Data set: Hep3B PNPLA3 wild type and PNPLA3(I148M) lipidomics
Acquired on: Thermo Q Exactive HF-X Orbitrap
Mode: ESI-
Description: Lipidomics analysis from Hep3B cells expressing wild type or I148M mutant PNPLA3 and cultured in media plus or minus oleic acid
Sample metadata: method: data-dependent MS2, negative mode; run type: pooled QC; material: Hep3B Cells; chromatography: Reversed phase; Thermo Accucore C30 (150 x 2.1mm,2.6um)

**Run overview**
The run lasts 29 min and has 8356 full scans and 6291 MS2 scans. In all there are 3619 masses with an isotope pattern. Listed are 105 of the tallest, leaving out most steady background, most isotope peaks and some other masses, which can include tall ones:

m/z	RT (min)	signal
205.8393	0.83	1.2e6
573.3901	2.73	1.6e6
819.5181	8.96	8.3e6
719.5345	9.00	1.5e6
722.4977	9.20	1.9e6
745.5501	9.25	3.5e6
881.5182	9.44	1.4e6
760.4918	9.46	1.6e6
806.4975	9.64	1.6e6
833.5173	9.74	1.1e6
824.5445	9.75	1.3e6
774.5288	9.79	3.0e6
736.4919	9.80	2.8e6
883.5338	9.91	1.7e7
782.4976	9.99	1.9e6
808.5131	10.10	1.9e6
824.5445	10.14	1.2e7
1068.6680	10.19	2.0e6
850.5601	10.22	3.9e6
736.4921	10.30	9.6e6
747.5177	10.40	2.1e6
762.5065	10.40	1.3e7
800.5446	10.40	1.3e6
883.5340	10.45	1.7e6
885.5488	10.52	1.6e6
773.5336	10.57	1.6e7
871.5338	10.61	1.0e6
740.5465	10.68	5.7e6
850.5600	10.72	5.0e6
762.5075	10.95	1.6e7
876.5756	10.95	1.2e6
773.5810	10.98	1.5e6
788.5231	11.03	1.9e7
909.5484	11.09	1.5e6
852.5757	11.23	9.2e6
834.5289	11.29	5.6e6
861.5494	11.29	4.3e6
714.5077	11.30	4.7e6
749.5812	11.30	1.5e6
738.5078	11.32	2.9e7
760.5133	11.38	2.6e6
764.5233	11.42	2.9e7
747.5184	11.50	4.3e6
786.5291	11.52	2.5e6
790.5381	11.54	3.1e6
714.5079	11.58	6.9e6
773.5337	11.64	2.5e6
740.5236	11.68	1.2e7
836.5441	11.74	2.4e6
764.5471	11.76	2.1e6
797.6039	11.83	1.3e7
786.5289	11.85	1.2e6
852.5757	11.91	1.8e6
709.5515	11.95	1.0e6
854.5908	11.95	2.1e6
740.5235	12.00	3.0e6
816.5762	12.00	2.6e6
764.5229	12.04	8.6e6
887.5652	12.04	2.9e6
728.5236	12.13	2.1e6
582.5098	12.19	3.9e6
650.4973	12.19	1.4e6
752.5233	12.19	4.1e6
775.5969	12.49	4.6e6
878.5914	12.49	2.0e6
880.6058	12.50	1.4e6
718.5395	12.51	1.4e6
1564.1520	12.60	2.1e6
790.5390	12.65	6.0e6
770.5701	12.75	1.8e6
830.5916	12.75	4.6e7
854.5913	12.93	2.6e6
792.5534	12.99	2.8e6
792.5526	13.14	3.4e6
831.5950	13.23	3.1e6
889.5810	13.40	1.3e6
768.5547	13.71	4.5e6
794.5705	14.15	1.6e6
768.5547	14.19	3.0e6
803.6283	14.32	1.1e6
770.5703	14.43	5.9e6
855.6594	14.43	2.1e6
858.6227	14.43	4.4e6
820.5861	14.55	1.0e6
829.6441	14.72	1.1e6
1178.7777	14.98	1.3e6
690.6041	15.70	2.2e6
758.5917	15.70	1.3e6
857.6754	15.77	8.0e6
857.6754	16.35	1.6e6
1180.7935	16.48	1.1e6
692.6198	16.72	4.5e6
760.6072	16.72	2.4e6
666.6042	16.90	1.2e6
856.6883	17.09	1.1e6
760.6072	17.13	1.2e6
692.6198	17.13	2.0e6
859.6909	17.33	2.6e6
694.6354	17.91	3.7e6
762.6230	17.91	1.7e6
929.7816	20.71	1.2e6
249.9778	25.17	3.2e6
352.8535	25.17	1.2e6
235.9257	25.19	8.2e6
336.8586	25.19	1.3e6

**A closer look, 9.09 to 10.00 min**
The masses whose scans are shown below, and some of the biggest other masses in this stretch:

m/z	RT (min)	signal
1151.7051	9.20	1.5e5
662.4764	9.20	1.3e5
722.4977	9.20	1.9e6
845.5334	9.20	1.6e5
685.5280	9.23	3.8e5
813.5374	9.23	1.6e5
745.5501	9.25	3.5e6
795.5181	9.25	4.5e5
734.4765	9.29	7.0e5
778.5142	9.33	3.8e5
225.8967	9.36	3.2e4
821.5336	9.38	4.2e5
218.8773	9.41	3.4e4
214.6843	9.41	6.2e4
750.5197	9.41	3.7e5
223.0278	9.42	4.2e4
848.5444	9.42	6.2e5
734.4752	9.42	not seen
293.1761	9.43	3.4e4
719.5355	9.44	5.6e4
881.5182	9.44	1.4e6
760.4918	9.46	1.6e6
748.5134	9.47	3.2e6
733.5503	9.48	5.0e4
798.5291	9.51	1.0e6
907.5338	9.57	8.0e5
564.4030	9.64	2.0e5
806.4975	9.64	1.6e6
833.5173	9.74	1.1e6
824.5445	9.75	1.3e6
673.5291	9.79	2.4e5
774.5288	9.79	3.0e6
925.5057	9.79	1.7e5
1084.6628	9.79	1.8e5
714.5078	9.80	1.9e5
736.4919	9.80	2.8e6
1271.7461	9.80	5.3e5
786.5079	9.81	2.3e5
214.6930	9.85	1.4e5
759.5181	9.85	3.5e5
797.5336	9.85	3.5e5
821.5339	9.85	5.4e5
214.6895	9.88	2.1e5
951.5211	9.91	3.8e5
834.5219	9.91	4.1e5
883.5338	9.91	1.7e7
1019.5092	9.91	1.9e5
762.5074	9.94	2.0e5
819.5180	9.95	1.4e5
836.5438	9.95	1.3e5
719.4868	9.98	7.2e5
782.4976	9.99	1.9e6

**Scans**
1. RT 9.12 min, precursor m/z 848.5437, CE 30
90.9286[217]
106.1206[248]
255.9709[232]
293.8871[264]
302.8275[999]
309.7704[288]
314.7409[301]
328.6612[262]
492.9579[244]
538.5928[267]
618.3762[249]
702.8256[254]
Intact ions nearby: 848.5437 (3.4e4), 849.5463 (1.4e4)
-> Tentative composition C47H79NO10P-. This scan alone may not settle the call. Much of the strong signal is not assigned to this ion.

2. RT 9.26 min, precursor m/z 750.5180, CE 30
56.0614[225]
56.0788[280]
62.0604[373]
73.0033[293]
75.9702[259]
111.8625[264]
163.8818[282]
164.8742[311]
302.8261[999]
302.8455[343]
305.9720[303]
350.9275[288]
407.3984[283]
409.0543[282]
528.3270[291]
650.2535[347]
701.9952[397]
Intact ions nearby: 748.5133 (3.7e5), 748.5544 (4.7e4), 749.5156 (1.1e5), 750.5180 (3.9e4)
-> Tentative composition C39H75NO10P-. The selected precursor is its M+2 isotope peak.

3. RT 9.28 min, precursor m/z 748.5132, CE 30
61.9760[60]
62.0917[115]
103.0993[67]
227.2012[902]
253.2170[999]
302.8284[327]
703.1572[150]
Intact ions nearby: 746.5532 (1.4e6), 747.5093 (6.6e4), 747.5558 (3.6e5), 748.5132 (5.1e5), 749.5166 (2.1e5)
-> C39H75NO10P-; most likely C38H74NO8P as [M+HCOO]-. No structure assigned. Likely class: Glycerophospholipids.
Fragment ions: 253.2170 = C16H29O2- | 227.2012 = C14H27O2-

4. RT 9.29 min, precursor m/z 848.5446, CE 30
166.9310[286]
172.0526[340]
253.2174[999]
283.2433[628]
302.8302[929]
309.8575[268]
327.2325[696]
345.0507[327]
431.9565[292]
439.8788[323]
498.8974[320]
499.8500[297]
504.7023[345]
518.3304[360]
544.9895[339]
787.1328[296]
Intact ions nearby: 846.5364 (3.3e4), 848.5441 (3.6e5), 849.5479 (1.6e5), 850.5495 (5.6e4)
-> Likely the lipid PC 38:7 (C46H78NO8P, [M+HCOO]-).

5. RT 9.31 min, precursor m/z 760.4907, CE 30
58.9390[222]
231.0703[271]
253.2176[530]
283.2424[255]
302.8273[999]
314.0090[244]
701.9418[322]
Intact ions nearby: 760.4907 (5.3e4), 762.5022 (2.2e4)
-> Tentative composition C43H71NO8P-. This scan alone may not settle the call. Much of the strong signal is not assigned to this ion.

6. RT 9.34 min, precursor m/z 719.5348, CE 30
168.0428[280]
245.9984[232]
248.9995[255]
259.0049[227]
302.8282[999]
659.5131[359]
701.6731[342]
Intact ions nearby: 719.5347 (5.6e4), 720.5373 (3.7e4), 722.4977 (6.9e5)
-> sphingomyelin; SM 32:1;O2; C37H75N2O6P; [M+HCOO]-.
Fragment ions: 659.5131 = C36H72N2O6P- loss of C2H4O2 | 168.0428 = C4H11NO4P-

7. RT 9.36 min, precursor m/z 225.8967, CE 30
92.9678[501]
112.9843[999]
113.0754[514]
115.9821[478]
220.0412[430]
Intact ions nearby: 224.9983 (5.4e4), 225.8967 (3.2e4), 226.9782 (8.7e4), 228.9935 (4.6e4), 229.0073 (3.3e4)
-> Likely inorganic or metal-containing ion.

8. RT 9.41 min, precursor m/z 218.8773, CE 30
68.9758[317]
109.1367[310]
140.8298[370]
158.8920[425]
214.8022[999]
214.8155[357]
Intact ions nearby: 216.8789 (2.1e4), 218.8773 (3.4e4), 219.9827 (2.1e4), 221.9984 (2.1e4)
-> Likely inorganic or metal-containing ion.

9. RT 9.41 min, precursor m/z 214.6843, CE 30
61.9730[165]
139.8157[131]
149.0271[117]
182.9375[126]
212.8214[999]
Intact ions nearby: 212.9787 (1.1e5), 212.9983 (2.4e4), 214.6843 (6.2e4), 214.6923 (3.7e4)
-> Likely inorganic or metal-containing ion.

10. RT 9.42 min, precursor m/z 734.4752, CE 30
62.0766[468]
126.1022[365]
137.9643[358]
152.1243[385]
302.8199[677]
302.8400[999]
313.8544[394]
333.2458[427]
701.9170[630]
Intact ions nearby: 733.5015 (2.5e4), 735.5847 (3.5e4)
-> Tentative composition C41H69NO8P-. This scan alone may not settle the call. Much of the strong signal is not assigned to this ion.

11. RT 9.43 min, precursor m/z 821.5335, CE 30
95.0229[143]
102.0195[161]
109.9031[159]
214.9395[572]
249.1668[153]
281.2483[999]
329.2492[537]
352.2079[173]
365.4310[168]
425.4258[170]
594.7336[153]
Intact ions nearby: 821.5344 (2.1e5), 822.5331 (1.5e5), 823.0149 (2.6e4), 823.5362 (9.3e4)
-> Tentative composition C46H78O10P-.

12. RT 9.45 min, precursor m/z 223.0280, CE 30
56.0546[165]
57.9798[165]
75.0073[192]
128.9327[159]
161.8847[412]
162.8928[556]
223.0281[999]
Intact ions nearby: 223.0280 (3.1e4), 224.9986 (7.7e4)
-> Likely inorganic or metal-containing ion.

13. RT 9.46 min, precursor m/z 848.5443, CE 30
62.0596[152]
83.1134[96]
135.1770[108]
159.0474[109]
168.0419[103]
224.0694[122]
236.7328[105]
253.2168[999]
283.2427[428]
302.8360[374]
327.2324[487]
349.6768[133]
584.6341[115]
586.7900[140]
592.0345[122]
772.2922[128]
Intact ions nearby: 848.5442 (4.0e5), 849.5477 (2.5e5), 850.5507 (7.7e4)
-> Likely the lipid PC 38:7 (C46H78NO8P, [M+HCOO]-).
Fragment ions: 327.2324 = C22H31O2- | 283.2427 = C21H31- | 253.2168 = C16H29O2- | 224.0694 = C7H15NO5P- | 168.0419 = C8H8O4-•

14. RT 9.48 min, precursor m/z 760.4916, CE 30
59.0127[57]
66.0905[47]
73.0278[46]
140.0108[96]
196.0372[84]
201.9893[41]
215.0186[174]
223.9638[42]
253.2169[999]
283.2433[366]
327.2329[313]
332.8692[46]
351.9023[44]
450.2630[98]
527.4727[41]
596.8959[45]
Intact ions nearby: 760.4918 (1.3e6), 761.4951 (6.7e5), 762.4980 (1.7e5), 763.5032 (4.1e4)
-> phosphatidylethanolamine; PE 16:1_22:6; C43H72NO8P; [M-H]-. Double-bond positions are not determined.
Fragment ions: 450.2630 = C21H41NO7P- | 327.2329 = C22H31O2- | 283.2433 = C21H31- | 253.2169 = C16H29O2- | 196.0372 = C5H11NO5P- | 140.0108 = C2H7NO4P-

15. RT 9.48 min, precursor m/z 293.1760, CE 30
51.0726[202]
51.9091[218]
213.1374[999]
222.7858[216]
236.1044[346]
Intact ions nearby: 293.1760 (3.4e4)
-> Tentative composition C17H25O4-. Much of the strong signal is not assigned to this ion.

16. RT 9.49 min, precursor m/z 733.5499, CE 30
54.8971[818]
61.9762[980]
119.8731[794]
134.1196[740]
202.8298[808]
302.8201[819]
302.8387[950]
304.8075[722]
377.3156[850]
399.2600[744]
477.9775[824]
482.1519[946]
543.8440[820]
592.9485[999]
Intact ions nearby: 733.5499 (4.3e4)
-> Tentative composition C39H78N2O8P-. This scan alone may not settle the call. Much of the strong signal is not assigned to this ion.

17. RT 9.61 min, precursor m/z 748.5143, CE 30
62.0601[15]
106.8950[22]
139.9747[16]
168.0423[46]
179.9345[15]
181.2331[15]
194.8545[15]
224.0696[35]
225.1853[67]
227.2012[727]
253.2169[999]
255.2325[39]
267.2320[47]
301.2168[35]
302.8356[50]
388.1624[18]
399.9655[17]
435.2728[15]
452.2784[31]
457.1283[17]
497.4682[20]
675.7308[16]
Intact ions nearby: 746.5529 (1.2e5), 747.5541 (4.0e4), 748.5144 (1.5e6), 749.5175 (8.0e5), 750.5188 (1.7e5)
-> C39H75NO10P-; most likely C38H74NO8P as [M+HCOO]-. No structure assigned. Likely class: Glycerophospholipids.
Fragment ions: 267.2320 = C17H31O2- | 253.2169 = C16H29O2- | 227.2012 = C14H27O2- | 225.1853 = C14H25O2- | 168.0423 = C4H11NO4P-

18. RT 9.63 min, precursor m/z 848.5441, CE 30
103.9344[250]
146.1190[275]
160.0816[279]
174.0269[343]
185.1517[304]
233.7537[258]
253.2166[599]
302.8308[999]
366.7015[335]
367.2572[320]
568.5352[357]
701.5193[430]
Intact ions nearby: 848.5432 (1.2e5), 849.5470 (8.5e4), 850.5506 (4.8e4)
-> Tentative composition C47H79NO10P-.

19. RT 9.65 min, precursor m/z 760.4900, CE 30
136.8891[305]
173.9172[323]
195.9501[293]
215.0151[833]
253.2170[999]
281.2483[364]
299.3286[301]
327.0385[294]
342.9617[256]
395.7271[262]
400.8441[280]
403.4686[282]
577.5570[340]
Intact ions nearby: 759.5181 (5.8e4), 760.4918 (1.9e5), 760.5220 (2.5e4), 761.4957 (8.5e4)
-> Tentative composition C43H71NO8P-. This scan alone may not settle the call.

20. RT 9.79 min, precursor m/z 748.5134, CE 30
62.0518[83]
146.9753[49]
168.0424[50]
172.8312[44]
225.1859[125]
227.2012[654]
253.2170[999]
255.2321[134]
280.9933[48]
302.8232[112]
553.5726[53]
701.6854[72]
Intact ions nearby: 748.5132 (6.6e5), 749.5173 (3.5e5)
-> Tentative composition C39H75NO10P-. Likely class: Glycerophospholipids.
Fragment ions: 255.2321 = C16H31O2- | 253.2170 = C16H29O2- | 227.2012 = C14H27O2- | 225.1859 = C14H25O2- | 168.0424 = C4H11NO4P-

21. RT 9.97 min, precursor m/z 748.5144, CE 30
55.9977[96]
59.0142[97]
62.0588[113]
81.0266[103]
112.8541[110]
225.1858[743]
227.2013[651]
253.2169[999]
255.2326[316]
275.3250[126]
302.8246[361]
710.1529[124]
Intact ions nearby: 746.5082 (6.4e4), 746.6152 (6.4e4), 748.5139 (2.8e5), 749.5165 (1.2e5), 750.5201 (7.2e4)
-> C39H75NO10P-; most likely C38H74NO8P as [M+HCOO]-. No structure assigned. Likely class: Glycerophospholipids.
Fragment ions: 255.2326 = C16H31O2- | 253.2169 = C16H29O2- | 227.2013 = C14H27O2- | 225.1858 = C14H25O2- | 59.0142 = C2H3O2-

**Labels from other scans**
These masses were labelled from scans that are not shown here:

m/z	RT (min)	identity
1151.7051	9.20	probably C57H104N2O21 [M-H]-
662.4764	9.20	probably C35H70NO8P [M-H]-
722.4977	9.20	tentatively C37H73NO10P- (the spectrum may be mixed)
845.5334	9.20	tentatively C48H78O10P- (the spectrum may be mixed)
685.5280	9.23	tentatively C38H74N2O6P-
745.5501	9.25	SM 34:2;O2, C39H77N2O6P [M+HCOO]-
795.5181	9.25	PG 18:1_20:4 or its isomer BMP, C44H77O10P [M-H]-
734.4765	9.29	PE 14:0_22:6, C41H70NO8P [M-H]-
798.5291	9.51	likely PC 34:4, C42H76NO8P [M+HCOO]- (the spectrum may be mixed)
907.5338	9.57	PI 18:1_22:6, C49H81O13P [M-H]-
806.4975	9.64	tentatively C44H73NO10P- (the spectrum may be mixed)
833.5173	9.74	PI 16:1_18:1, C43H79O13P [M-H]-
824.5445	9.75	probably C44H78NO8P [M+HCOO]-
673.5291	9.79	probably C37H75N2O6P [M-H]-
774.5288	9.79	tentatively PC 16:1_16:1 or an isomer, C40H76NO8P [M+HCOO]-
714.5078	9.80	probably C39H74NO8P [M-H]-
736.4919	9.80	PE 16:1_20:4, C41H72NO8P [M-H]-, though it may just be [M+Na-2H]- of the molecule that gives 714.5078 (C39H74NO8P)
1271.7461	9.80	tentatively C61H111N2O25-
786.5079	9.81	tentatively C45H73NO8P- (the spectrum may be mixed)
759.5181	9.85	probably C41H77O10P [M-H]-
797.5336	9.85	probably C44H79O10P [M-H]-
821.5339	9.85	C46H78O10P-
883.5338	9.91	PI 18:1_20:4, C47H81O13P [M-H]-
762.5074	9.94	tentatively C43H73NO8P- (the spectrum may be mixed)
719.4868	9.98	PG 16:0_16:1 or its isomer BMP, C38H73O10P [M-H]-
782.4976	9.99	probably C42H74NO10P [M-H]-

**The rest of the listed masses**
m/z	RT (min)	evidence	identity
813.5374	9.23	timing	probably [M+HCOO+HCOONa]- of the molecule that gives 745.5501 (SM 34:2;O2)
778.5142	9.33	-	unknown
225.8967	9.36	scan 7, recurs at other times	probably an inorganic or metal-containing ion (perhaps background, or a peak's tail)
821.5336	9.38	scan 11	tentatively C46H78O10P-
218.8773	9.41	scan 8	probably an inorganic or metal-containing ion
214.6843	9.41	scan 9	probably an inorganic or metal-containing ion
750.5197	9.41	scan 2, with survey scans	probably an isotope peak of 748.5134
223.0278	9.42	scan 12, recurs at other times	probably an inorganic or metal-containing ion (perhaps background, or a peak's tail)
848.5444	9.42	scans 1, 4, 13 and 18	likely PC 38:7, C46H78NO8P [M+HCOO]-
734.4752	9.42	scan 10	tentatively C41H69NO8P- (the spectrum may be mixed) (not in the survey scan, so doubtful)
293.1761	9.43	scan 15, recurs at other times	tentatively C17H25O4- (the spectrum may be mixed) (perhaps background, or a peak's tail)
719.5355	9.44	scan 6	SM 32:1;O2, C37H75N2O6P [M+HCOO]-
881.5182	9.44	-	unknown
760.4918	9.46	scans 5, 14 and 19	PE 16:1_22:6, C43H72NO8P [M-H]-
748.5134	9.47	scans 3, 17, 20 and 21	probably C38H74NO8P [M+HCOO]-
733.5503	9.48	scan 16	tentatively C39H78N2O8P- (the spectrum may be mixed)
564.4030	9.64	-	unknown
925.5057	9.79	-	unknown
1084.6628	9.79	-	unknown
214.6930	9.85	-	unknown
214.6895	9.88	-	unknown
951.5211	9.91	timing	probably [M-H+HCOONa]- of the molecule that gives 883.5338 (PI 18:1_20:4)
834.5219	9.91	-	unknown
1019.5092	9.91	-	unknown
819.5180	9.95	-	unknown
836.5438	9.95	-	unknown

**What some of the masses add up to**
- At 9.25 min, 2 masses probably come from one molecule, SM 34:2;O2 (C39H77N2O6P): 745.5501 [M+HCOO]- and 813.5374 [M+HCOO+HCOONa]-.
- At 9.91 min, 2 masses probably come from one molecule, PI 18:1_20:4 (C47H81O13P): 883.5338 [M-H]- and 951.5211 [M-H+HCOONa]-.